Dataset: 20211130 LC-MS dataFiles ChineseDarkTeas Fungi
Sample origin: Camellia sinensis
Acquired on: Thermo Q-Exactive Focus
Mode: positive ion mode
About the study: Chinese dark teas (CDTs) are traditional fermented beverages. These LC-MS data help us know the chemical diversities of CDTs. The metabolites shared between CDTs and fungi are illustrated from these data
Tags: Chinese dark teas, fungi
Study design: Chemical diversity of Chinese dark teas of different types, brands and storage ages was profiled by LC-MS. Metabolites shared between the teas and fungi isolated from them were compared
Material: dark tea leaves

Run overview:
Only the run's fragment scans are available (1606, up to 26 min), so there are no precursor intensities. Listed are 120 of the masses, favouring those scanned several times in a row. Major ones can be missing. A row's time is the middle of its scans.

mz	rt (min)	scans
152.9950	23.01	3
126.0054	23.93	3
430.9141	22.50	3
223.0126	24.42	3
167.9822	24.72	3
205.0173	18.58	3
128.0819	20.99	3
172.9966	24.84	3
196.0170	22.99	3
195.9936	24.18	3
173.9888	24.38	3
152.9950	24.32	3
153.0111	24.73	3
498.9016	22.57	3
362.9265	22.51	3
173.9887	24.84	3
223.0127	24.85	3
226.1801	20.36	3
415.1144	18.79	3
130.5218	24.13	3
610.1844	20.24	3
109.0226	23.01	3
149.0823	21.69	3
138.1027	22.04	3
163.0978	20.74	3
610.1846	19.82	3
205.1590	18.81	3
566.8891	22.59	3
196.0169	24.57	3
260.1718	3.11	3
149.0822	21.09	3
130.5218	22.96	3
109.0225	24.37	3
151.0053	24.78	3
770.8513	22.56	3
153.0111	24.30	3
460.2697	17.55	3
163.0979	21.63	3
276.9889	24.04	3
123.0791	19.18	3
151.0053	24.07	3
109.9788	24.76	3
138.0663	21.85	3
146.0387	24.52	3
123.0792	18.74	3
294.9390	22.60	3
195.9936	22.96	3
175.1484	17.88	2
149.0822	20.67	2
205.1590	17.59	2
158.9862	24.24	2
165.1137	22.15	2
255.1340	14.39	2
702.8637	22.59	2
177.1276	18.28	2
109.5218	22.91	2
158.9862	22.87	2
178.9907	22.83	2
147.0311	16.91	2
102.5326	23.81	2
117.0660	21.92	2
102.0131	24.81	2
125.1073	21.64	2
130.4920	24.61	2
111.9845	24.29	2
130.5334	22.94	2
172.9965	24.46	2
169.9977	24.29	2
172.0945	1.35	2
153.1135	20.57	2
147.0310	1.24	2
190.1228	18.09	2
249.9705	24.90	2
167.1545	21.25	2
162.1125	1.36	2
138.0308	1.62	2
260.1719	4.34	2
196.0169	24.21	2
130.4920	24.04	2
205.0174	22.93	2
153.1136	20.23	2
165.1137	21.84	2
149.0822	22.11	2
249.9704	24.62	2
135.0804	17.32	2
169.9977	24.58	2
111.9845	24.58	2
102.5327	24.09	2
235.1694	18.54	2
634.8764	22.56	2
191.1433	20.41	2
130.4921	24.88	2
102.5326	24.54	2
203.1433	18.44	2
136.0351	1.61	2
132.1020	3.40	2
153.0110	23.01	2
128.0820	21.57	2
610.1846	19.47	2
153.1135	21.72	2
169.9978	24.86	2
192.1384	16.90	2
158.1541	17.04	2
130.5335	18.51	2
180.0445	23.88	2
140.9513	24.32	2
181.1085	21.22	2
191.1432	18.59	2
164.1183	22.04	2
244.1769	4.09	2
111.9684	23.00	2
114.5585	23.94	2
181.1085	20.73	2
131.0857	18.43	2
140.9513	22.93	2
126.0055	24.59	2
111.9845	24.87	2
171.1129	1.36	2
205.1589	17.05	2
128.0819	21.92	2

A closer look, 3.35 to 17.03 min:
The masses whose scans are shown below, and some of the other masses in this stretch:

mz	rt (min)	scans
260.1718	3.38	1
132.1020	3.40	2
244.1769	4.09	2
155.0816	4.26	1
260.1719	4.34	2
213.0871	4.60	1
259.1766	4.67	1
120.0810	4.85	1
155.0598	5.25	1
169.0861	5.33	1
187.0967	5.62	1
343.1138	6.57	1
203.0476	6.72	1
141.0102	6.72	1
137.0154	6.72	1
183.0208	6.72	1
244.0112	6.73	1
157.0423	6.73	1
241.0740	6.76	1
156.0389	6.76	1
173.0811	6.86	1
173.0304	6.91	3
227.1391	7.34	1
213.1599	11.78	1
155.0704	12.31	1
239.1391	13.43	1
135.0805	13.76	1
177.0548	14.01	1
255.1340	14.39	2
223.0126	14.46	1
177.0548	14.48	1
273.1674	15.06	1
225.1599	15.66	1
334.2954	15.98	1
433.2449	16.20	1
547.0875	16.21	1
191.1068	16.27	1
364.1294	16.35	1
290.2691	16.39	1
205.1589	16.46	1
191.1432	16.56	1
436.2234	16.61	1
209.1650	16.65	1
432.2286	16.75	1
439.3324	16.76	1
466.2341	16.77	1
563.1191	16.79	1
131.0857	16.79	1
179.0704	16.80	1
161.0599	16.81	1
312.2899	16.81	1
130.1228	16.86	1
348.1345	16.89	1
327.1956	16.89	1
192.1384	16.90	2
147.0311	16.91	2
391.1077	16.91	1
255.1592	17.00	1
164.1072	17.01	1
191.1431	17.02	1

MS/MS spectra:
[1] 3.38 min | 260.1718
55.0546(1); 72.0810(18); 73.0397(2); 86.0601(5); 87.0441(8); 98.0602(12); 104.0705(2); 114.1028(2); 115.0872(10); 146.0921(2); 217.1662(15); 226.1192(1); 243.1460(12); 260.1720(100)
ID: Likely formula C10H21N5O3 ([M+H]+, ion C10H22N5O3+). (p = 0.99). Class: Carboxylic acids and derivatives.
Peak formulas, by exact mass:
260.1720 C10H22N5O3+ precursor
243.1460 C10H19N4O3+ loss of NH3
217.1662 C9H21N4O2+ loss of HNCO
146.0921 C5H12N3O2+ loss of C5H10N2O
115.0872 C5H11N2O+ loss of C5H11N3O2
114.1028 C5H12N3+ loss of C5H10N2O3
104.0705 C4H10NO2+ loss of C6H12N4O
98.0602 C5H8NO+ loss of C5H14N4O2
87.0441 C4H7O2+ loss of C6H15N5O
86.0601 C4H8NO+ loss of C6H14N4O2
73.0397 C2H5N2O+ loss of C8H17N3O2
72.0810 C4H10N+ loss of C6H12N4O3
55.0546 C4H7+

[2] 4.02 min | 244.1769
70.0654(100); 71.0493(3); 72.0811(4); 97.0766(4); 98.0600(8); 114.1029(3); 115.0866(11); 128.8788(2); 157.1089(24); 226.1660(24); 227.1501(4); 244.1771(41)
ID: Likely formula C10H21N5O2 ([M+H]+, ion C10H22N5O2+). (p = 0.71). Class: Carboxylic acids and derivatives.
Peak formulas, by exact mass:
244.1771 C10H22N5O2+ precursor
226.1660 C10H20N5O+ loss of H2O
157.1089 C6H13N4O+ loss of C4H9NO
115.0866 C5H11N2O+ loss of C5H11N3O
98.0600 C5H8NO+ loss of C5H14N4O
72.0811 C4H10N+ loss of C6H12N4O2
70.0654 C4H8N+ loss of C6H14N4O2

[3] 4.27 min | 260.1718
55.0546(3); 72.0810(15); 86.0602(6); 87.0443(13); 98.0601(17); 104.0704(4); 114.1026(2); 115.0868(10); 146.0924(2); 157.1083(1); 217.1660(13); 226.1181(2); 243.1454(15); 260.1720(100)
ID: Likely formula C10H21N5O3 ([M+H]+, ion C10H22N5O3+). (p = 0.99).
Peak formulas, by exact mass:
260.1720 C10H22N5O3+ precursor
243.1454 C10H19N4O3+ loss of NH3
217.1660 C9H21N4O2+ loss of HNCO
157.1083 C6H13N4O+ loss of C4H9NO2
146.0924 C5H12N3O2+ loss of C5H10N2O
115.0868 C5H11N2O+ loss of C5H11N3O2
114.1026 C5H12N3+ loss of C5H10N2O3
104.0704 C4H10NO2+ loss of C6H12N4O
98.0601 C5H8NO+ loss of C5H14N4O2
87.0443 C4H7O2+ loss of C6H15N5O
86.0602 C4H8NO+ loss of C6H14N4O2
72.0810 C4H10N+ loss of C6H12N4O3
55.0546 C4H7+

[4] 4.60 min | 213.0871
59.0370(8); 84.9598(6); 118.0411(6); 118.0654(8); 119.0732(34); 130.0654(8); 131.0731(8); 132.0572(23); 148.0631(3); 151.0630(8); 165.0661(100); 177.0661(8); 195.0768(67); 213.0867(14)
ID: Level 2: C9H12N2O4 | [M+H]+ | NC(CO)C(O)c1ccc([N+](=O)[O-])cc1.
Peak formulas, by exact mass:
213.0867 C9H13N2O4+ precursor
195.0768 C9H11N2O3+ loss of H2O
177.0661 C9H9N2O2+ loss of 2 H2O
165.0661 C8H9N2O2+ loss of CH4O2
119.0732 C8H9N+•
118.0654 C8H8N+ loss of CH5NO4

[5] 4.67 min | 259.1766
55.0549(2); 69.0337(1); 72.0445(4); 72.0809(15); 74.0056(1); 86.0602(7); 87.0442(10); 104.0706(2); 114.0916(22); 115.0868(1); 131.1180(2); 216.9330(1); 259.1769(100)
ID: Tentative formulas, best first: C11H23N4O3+, score 0.82. If right, neutral C11H22N4O3, [M+H]+. Under C11H23N4O3+: fragments: 131.1180 C6H15N2O+, 115.0868 C5H11N2O+, 114.0916 C6H12NO+, 104.0706 C4H10NO2+, 87.0442 C4H7O2+, 86.0602 C4H8NO+, 72.0809 C4H10N+, 72.0445 C3H6NO+, 69.0337 C4H5O+, 55.0549 C4H7+.

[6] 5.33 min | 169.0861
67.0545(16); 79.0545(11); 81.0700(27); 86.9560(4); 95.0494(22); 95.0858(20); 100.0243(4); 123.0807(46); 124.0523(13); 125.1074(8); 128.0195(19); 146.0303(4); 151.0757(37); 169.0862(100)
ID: Likely formula C9H12O3 ([M+H]+, ion C9H13O3+). (p = 0.91).
Peak formulas, by exact mass:
169.0862 C9H13O3+ precursor
151.0757 C9H11O2+ loss of H2O
124.0523 C7H8O2+•
123.0807 C8H11O+ loss of CH2O2
95.0858 C7H11+ loss of C2H2O3
95.0494 C6H7O+ loss of C3H6O2
81.0700 C6H9+ loss of C3H4O3
79.0545 C6H7+ loss of C3H6O3
67.0545 C5H7+ loss of C4H6O3
Candidates for C9H12O3 [M+H]+, with the chance of each:
Cc1oc(=O)ccc1CC(C)O (in silico) (7%)
Cc1ccc(CCCO)oc1=O (in silico) (4%)
4-(3-hydroxypropyl)-6-methylpyran-2-one, Cc1cc(CCCO)cc(=O)o1 (3%)
something else (86%)

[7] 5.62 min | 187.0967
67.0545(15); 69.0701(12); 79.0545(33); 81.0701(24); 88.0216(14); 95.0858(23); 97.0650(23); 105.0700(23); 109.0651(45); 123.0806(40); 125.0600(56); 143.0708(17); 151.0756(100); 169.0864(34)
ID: Composition C9H15O4+; not identified further. (p = 1.00).
Peak formulas, by exact mass:
169.0864 C9H13O3+ loss of H2O
151.0756 C9H11O2+ loss of 2 H2O
143.0708 C7H11O3+ loss of C2H4O
125.0600 C7H9O2+ loss of C2H6O2
123.0806 C8H11O+ loss of CH2O2 + H2O
109.0651 C7H9O+ loss of C2H6O3
105.0700 C8H9+
97.0650 C6H9O+ loss of C3H6O3
95.0858 C7H11+ loss of C2H4O4
81.0701 C6H9+ loss of C3H6O4
79.0545 C6H7+ loss of C3H8O4
69.0701 C5H9+ loss of C4H6O4
67.0545 C5H7+ loss of C4H8O4

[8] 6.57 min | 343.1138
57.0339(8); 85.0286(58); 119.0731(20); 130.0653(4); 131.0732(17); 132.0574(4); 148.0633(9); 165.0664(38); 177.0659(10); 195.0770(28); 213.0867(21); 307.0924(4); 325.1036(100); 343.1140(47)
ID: Likely formula C14H18N2O8 ([M+H]+, ion C14H19N2O8+). (p = 0.87).
Peak formulas, by exact mass:
343.1140 C14H19N2O8+ precursor
325.1036 C14H17N2O7+ loss of H2O
213.0867 C9H13N2O4+ loss of C5H6O4
195.0770 C9H11N2O3+ loss of C5H8O5
177.0659 C9H9N2O2+ loss of C5H10O6
165.0664 C8H9N2O2+ loss of C6H10O6
131.0732 C9H9N+•
119.0731 C8H9N+•
85.0286 C4H5O2+
57.0339 C3H5O+

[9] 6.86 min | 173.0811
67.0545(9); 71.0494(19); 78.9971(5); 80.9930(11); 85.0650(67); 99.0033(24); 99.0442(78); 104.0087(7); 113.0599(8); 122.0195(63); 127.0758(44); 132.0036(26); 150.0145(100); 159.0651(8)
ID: Likely formula C8H12O4 ([M+H]+, ion C8H13O4+). Much of the strong signal is not assigned to this ion.

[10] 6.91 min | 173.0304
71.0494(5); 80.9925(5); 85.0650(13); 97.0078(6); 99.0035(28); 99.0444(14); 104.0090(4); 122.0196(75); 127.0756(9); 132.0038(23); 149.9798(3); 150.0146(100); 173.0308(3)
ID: Low-mass fragments fit 99.0444 C5H7O2+.

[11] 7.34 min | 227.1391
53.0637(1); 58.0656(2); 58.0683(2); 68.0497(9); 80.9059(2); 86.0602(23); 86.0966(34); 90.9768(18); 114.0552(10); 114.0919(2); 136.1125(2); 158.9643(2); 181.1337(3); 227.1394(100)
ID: Tentatively cyclo(L-Leu-L-4-Hyp), CC(C)CC1NC(=O)C2CC(O)CN2C1=O or a related isomer (C11H18N2O3, [M+H]+). (p = 0.68).
Peak formulas, by exact mass:
227.1394 C11H19N2O3+ precursor
181.1337 C10H17N2O+ loss of CH2O2
136.1125 C9H14N+ loss of C2H5NO3
114.0919 C6H12NO+ loss of C5H7NO2
114.0552 C5H8NO2+ loss of C6H11NO
86.0966 C5H12N+ loss of C6H7NO3
86.0602 C4H8NO+ loss of C7H11NO2
68.0497 C4H6N+ loss of C7H13NO3
58.0656 C3H8N+ loss of C8H11NO3
Candidates for C11H18N2O3 [M+H]+, with the chance of each:
cyclo(L-Leu-L-4-Hyp), CC(C)CC1NC(=O)C2CC(O)CN2C1=O (41%)
CC(C)CC1NC(=O)C2C(O)CCN2C1=O (26%)
CCC(C)C1NC(=O)C2C(O)CCN2C1=O (5%)
CCC(C)C1NC(=O)C2CCC(O)N2C1=O (4%)
CC(C)CC1N=C(O)C2CCC(O)N2C1=O (3%)
something else (21%)

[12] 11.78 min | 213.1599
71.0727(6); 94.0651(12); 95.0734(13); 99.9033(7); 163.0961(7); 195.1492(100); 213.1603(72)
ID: Composition C11H21N2O2+; not identified further. (p = 0.94).
Peak formulas, by exact mass:
213.1603 C11H21N2O2+ precursor
195.1492 C11H19N2O+ loss of H2O
94.0651 C6H8N+ loss of C5H13NO2

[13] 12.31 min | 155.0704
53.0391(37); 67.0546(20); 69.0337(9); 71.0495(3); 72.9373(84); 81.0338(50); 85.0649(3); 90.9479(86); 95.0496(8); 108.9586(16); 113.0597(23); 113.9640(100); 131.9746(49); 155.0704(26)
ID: Composition C8H11O3+; not identified further. Much of the strong signal is not assigned to this ion.

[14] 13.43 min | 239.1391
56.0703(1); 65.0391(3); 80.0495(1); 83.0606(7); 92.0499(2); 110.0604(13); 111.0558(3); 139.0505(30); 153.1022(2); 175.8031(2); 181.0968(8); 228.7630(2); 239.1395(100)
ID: Likely formula C12H18N2O3 ([M+H]+, ion C12H19N2O3+). (p = 0.80).
Peak formulas, by exact mass:
239.1395 C12H19N2O3+ precursor
181.0968 C9H13N2O2+ loss of C3H6O
153.1022 C8H13N2O+ loss of C4H6O2
139.0505 C6H7N2O2+ loss of C6H12O
111.0558 C5H7N2O+ loss of C7H12O2
110.0604 C6H8NO+ loss of C6H11NO2
92.0499 C6H6N+ loss of C6H13NO3
83.0606 C4H7N2+ loss of C8H12O3
80.0495 C5H6N+ loss of C7H13NO3
65.0391 C5H5+ loss of C7H14N2O3
Candidates for C12H18N2O3 [M+H]+, with the chance of each:
Ochramide D, CC(C)Cc1ncc(C2OOC2(C)C)[nH]c1=O (16%)
COc1cnn(C)c1C(=O)CC1(OC)CCC1 (4%)
something else (80%)

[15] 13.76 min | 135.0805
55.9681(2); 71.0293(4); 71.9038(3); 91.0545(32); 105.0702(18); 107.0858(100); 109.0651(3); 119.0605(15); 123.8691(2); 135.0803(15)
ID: Likely formula C9H10O ([M+H]+, ion C9H11O+). (p = 0.86). Class: Benzene and substituted derivatives.
Peak formulas, by exact mass:
135.0803 C9H11O+ precursor
107.0858 C8H11+ loss of CO
105.0702 C8H9+ loss of CH2O
91.0545 C7H7+ loss of C2H4O
Candidates for C9H10O [M+H]+, with the chance of each:
3,4-Dimethylbenzaldehyde, Cc1ccc(C=O)cc1C (15%)
2,4-Dimethylbenzaldehyde, Cc1ccc(C=O)c(C)c1 (7%)
3,5-Dimethylbenzaldehyde, Cc1cc(C)cc(C=O)c1 (4%)
something else (74%)

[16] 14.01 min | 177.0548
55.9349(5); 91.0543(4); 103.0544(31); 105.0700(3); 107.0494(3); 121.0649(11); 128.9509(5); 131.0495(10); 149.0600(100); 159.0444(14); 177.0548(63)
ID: Composition C10H9O3+; not identified further. (p = 1.00).
Peak formulas, by exact mass:
177.0548 C10H9O3+ precursor
159.0444 C10H7O2+ loss of H2O
149.0600 C9H9O2+ loss of CO
131.0495 C9H7O+ loss of CH2O2
121.0649 C8H9O+ loss of C2O2
103.0544 C8H7+ loss of C2H2O3

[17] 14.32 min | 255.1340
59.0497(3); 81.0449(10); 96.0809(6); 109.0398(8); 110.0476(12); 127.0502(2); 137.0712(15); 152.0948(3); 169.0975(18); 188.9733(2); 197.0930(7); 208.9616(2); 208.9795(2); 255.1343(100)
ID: Likely formula C12H18N2O4 ([M+H]+, ion C12H19N2O4+). (p = 0.74).
Peak formulas, by exact mass:
255.1343 C12H19N2O4+ precursor
197.0930 C9H13N2O3+ loss of C3H6O
169.0975 C8H13N2O2+ loss of C4H6O2
152.0948 C8H12N2O+•
137.0712 C7H9N2O+ loss of C5H10O3
127.0502 C5H7N2O2+ loss of C7H12O2
110.0476 C5H6N2O+•
109.0398 C5H5N2O+ loss of C7H14O3
96.0809 C6H10N+ loss of C6H9NO4
81.0449 C4H5N2+ loss of C8H14O4
59.0497 C3H7O+ loss of C9H12N2O3

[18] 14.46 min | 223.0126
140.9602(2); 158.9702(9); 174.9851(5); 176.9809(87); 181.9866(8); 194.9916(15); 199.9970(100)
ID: Likely metal adduct ion. (p = 0.66)

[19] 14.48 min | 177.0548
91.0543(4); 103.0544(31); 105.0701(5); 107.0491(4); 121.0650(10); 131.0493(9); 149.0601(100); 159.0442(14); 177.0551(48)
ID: Composition C10H9O3+; not identified further. (p = 1.00).
Peak formulas, by exact mass:
177.0551 C10H9O3+ precursor
159.0442 C10H7O2+ loss of H2O
149.0601 C9H9O2+ loss of CO
131.0493 C9H7O+ loss of CH2O2
121.0650 C8H9O+ loss of C2O2
105.0701 C8H9+ loss of C2O3
103.0544 C8H7+ loss of C2H2O3

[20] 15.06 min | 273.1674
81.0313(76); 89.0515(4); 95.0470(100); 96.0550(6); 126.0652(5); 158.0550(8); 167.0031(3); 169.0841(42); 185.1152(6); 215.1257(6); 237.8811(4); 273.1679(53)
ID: Tentative formulas, best first: C12H26NaO5+, score 0.25.

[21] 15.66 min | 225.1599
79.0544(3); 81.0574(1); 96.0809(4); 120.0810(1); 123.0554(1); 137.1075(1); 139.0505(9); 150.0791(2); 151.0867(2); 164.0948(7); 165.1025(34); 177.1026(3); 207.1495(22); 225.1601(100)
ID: Composition C12H21N2O2+; not identified further. (p = 1.00). Class: Diazines.
Peak formulas, by exact mass:
225.1601 C12H21N2O2+ precursor
207.1495 C12H19N2O+ loss of H2O
177.1026 C10H13N2O+
165.1025 C9H13N2O+ loss of C3H8O
164.0948 C9H12N2O+•
151.0867 C8H11N2O+ loss of C4H10O
139.0505 C6H7N2O2+ loss of C6H14
96.0809 C6H10N+ loss of C6H11NO2
79.0544 C6H7+ loss of C6H14N2O2

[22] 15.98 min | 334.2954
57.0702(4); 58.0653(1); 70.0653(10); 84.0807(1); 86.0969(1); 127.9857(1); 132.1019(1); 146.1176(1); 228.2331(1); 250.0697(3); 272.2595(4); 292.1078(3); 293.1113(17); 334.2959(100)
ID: Tentative composition C18H40NO4+.

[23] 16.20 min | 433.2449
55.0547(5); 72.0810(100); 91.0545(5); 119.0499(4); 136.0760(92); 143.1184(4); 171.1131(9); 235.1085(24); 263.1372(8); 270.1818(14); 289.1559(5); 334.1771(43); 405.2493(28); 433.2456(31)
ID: Likely formula C22H32N4O5 ([M+H]+, ion C22H33N4O5+). (p = 0.93).
Peak formulas, by exact mass:
433.2456 C22H33N4O5+ precursor
405.2493 C21H33N4O4+ loss of CO
334.1771 C17H24N3O4+ loss of C5H9NO
289.1559 C16H21N2O3+ loss of C6H12N2O2
270.1818 C13H24N3O3+ loss of C9H9NO2
235.1085 C12H15N2O3+ loss of C10H18N2O2
171.1131 C8H15N2O2+
143.1184 C7H15N2O+
136.0760 C8H10NO+
119.0499 C8H7O+
91.0545 C7H7+
72.0810 C4H10N+
55.0547 C4H7+
Candidates for C22H32N4O5 [M+H]+, with the chance of each:
CC1NC(=O)C(Cc2ccc(O)cc2)NC(=O)C(C(C)C)NC(=O)C(C(C)C)NC1=O (in silico) (9%)
CC1NC(=O)C(C(C)C)NC(=O)C(C(C)C)NC(=O)C(Cc2ccc(O)cc2)NC1=O (in silico) (8%)
something else (83%)

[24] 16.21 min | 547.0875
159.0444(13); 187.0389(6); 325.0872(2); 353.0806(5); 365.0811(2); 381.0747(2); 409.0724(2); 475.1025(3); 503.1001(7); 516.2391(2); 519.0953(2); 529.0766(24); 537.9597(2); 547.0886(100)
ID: Mass differences fit H2O to 529.0766.

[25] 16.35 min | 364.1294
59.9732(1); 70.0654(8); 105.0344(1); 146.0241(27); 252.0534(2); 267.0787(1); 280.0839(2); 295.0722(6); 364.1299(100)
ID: Likely formula C20H17N3O4 ([M+H]+, ion C20H18N3O4+). (p = 0.74).
Peak formulas, by exact mass:
364.1299 C20H18N3O4+ precursor
295.0722 C16H11N2O4+ loss of C4H7N
105.0344 C7H5O+
70.0654 C4H8N+
Candidates for C20H17N3O4 [M+H]+, with the chance of each:
Circumdatin E, COc1cc(O)c2nc3n(c(=O)c2c1)-c1ccccc1C(=O)N1CCCC31 (46%)
Circumdatin B, COC1=Cc2c(nc3n(c2=O)-c2ccccc2C(=O)N2CCCC32)OC=C1 (8%)
something else (46%)

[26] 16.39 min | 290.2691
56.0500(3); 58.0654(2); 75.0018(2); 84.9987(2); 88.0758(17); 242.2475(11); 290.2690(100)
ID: Composition C16H36NO3+; not identified further. (p = 0.99).
Peak formulas, by exact mass:
290.2690 C16H36NO3+ precursor
242.2475 C15H32NO+ loss of CH4O2
88.0758 C4H10NO+
58.0654 C3H8N+
56.0500 C3H6N+
Candidates for C16H35NO3 [M+H]+, with the chance of each:
N,N-bis(2-hydroxyethyl)dodecan-1-amine oxide, CCCCCCCCCCCC[N+]([O-])(CCO)CCO (52%)
something else (48%)

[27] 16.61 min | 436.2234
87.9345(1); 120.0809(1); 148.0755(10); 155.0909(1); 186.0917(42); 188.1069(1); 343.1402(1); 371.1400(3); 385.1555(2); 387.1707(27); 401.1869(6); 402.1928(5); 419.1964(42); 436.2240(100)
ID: Tentative composition C25H30N3O4+. (p = 0.87).
Peak formulas, by exact mass:
436.2240 C25H30N3O4+ precursor
419.1964 C25H27N2O4+ loss of NH3
401.1869 C25H25N2O3+ loss of H2O + NH3
387.1707 C24H23N2O3+
186.0917 C12H12NO+
148.0755 C9H10NO+

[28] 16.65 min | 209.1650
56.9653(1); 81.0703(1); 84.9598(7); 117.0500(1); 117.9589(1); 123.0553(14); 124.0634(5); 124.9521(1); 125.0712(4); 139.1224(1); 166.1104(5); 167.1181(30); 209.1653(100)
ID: Likely formula C12H20N2O ([M+H]+, ion C12H21N2O+). (p = 0.93).
Peak formulas, by exact mass:
209.1653 C12H21N2O+ precursor
167.1181 C9H15N2O+ loss of C3H6
166.1104 C9H14N2O+•
125.0712 C6H9N2O+ loss of C6H12
124.0634 C6H8N2O+•
123.0553 C6H7N2O+ loss of C6H14
Candidates for C12H20N2O [M+H]+, with the chance of each:
Deoxyaspergillic acid, CCC(C)c1cnc(CC(C)C)c(=O)[nH]1 (32%)
Flavacol, CC(C)Cc1cnc(CC(C)C)c(=O)[nH]1 (19%)
3,6-Di-sec-butyl-2(1H)-pyrazinone, CCC(C)c1cnc(C(C)CC)c(=O)[nH]1 (5%)
something else (44%)

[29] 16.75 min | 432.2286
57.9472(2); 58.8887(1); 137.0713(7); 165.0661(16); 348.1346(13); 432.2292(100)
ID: Composition C26H30N3O3+; not identified further. (p = 0.98).
Peak formulas, by exact mass:
432.2292 C26H30N3O3+ precursor
348.1346 C20H18N3O3+ loss of C6H12
165.0661 C8H9N2O2+
137.0713 C7H9N2O+

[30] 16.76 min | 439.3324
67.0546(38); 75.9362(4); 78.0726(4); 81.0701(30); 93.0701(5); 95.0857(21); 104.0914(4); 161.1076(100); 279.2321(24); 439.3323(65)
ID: Tentative composition C28H43N2O2+. (p = 0.50).
Peak formulas, by exact mass:
439.3323 C28H43N2O2+ precursor
279.2321 C18H31O2+ loss of C10H12N2
161.1076 C10H13N2+
95.0857 C7H11+
93.0701 C7H9+
81.0701 C6H9+
67.0546 C5H7+

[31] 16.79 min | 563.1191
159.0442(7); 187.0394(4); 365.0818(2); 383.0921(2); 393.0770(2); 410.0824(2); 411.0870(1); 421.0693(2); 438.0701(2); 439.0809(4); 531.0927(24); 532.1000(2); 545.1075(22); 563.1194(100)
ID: Tentative composition C29H23O12+. (p = 0.61).
Peak formulas, by exact mass:
563.1194 C29H23O12+ precursor
545.1075 C29H21O11+ loss of H2O
531.0927 C28H19O11+ loss of CH4O
439.0809 C26H15O7+ loss of C3H8O5
411.0870 C25H15O6+ loss of C4H8O6
393.0770 C25H13O5+ loss of C4H10O7
383.0921 C24H15O5+ loss of C5H8O7
365.0818 C24H13O4+ loss of C5H10O8
187.0394 C11H7O3+
159.0442 C10H7O2+
Candidates for C29H22O12 [M+H]+, with the chance of each:
COCc1c(-c2cc3c(=O)c4c(oc3c(C(C)=O)c2C)C=C(O)C(O)=CC4)oc2cc(O)c(O)c(C(=O)O)c2c1=O (16%)
something else (84%)

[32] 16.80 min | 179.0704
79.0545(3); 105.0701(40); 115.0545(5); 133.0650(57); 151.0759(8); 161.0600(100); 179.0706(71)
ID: Composition C10H11O3+; not identified further. (p = 1.00).
Peak formulas, by exact mass:
179.0706 C10H11O3+ precursor
161.0600 C10H9O2+ loss of H2O
151.0759 C9H11O2+ loss of CO
133.0650 C9H9O+ loss of CH2O2
115.0545 C9H7+ loss of CH2O2 + H2O
105.0701 C8H9+ loss of C2H2O3

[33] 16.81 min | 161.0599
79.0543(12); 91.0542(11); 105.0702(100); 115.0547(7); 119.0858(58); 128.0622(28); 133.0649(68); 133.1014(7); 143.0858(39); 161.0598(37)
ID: Composition C10H9O2+; not identified further. (p = 1.00).
Peak formulas, by exact mass:
161.0598 C10H9O2+ precursor
133.0649 C9H9O+ loss of CO
115.0547 C9H7+ loss of CH2O2
105.0702 C8H9+ loss of C2O2
91.0542 C7H7+ loss of C3H2O2
79.0543 C6H7+ loss of C4H2O2

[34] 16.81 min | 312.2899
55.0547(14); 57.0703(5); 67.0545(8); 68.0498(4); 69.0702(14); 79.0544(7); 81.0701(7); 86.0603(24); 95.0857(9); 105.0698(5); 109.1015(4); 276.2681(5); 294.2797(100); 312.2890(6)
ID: A weak lead: SPB 19:2;O2, C19H37NO2, [M+H]+. (p = 0.86).
Peak formulas, by exact mass:
312.2890 C19H38NO2+ precursor
294.2797 C19H36NO+ loss of H2O
109.1015 C8H13+
105.0698 C8H9+
95.0857 C7H11+
86.0603 C4H8NO+
81.0701 C6H9+
79.0544 C6H7+
69.0702 C5H9+
68.0498 C4H6N+
67.0545 C5H7+
57.0703 C4H9+
55.0547 C4H7+

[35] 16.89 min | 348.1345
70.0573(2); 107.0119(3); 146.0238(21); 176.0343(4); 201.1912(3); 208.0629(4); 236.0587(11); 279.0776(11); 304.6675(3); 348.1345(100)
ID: [M+H]+ of C20H17N3O3; best candidate, uncertain: Circumdatin H, COc1ccc2nc3n(c(=O)c2c1)-c1ccccc1C(=O)N1CCCC31. (p = 0.53).
Peak formulas, by exact mass:
348.1345 C20H18N3O3+ precursor
279.0776 C16H11N2O3+ loss of C4H7N
236.0587 C14H8N2O2+•
208.0629 C13H8N2O+•
176.0343 C9H6NO3+ loss of C11H12N2
107.0119 C4HN3O+•
Candidates for C20H17N3O3 [M+H]+, with the chance of each:
Circumdatin H, COc1ccc2nc3n(c(=O)c2c1)-c1ccccc1C(=O)N1CCCC31 (53%)
something else (47%)

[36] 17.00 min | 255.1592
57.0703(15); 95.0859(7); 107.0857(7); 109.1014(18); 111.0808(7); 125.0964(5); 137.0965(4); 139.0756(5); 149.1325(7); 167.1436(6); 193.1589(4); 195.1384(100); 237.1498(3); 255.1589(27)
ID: Composition C14H23O4+; not identified further. (p = 0.99).
Peak formulas, by exact mass:
255.1589 C14H23O4+ precursor
195.1384 C12H19O2+ loss of C2H4O2
193.1589 C13H21O+ loss of CH2O3
167.1436 C11H19O+ loss of C3H4O3
149.1325 C11H17+ loss of C3H6O4
139.0756 C8H11O2+ loss of C6H12O2
125.0964 C8H13O+ loss of C6H10O3
111.0808 C7H11O+ loss of C7H12O3
109.1014 C8H13+ loss of C6H10O4
107.0857 C8H11+ loss of C6H12O4
95.0859 C7H11+ loss of C7H12O4
57.0703 C4H9+ loss of C10H14O4

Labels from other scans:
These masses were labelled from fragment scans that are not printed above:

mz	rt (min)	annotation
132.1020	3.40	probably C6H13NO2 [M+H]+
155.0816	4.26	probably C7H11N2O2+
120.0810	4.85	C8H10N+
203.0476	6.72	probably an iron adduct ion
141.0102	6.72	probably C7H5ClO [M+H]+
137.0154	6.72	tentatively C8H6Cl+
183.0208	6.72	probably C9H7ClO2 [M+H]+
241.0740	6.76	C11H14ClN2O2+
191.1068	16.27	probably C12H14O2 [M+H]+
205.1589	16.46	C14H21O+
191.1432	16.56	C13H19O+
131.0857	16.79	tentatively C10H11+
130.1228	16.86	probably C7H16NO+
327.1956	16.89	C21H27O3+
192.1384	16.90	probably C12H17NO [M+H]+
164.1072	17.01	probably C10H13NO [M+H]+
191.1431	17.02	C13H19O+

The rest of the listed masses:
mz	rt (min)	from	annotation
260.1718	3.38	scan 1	probably C10H21N5O3 [M+H]+
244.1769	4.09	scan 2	probably C10H21N5O2 [M+H]+
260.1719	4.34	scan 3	probably C10H21N5O3 [M+H]+
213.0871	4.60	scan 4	putatively NC(CO)C(O)c1ccc([N+](=O)[O-])cc1, C9H12N2O4 [M+H]+
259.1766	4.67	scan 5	unknown
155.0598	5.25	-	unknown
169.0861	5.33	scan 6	probably C9H12O3 [M+H]+
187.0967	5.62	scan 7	C9H15O4+
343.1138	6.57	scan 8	probably C14H18N2O8 [M+H]+
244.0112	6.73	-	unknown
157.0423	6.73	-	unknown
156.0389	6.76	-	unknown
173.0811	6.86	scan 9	probably C8H12O4 [M+H]+ (the spectrum may be mixed)
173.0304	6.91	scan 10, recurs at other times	unknown (perhaps background, or a peak's tail)
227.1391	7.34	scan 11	tentatively cyclo(L-Leu-L-4-Hyp) or an isomer, C11H18N2O3 [M+H]+
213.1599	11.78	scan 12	C11H21N2O2+
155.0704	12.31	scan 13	probably C8H11O3+ (the spectrum may be mixed)
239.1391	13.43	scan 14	probably C12H18N2O3 [M+H]+
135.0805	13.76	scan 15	probably C9H10O [M+H]+
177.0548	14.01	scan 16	C10H9O3+
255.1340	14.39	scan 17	probably C12H18N2O4 [M+H]+
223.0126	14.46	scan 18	probably a metal adduct ion
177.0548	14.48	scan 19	C10H9O3+
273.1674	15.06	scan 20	unknown
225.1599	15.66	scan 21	C12H21N2O2+
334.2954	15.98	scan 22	tentatively C18H40NO4+
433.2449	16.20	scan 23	probably C22H32N4O5 [M+H]+
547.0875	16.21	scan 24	unknown
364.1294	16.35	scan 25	probably C20H17N3O4 [M+H]+
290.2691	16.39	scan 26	C16H36NO3+
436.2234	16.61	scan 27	tentatively C25H30N3O4+
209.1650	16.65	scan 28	probably C12H20N2O [M+H]+
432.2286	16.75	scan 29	C26H30N3O3+
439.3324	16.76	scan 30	tentatively C28H43N2O2+
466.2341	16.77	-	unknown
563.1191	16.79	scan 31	tentatively C29H23O12+
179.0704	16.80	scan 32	C10H11O3+
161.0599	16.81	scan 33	C10H9O2+
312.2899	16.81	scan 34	tentatively SPB 19:2;O2, C19H37NO2 [M+H]+
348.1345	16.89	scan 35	tentatively Circumdatin H, C20H17N3O3 [M+H]+
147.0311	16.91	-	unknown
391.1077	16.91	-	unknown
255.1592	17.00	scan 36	C14H23O4+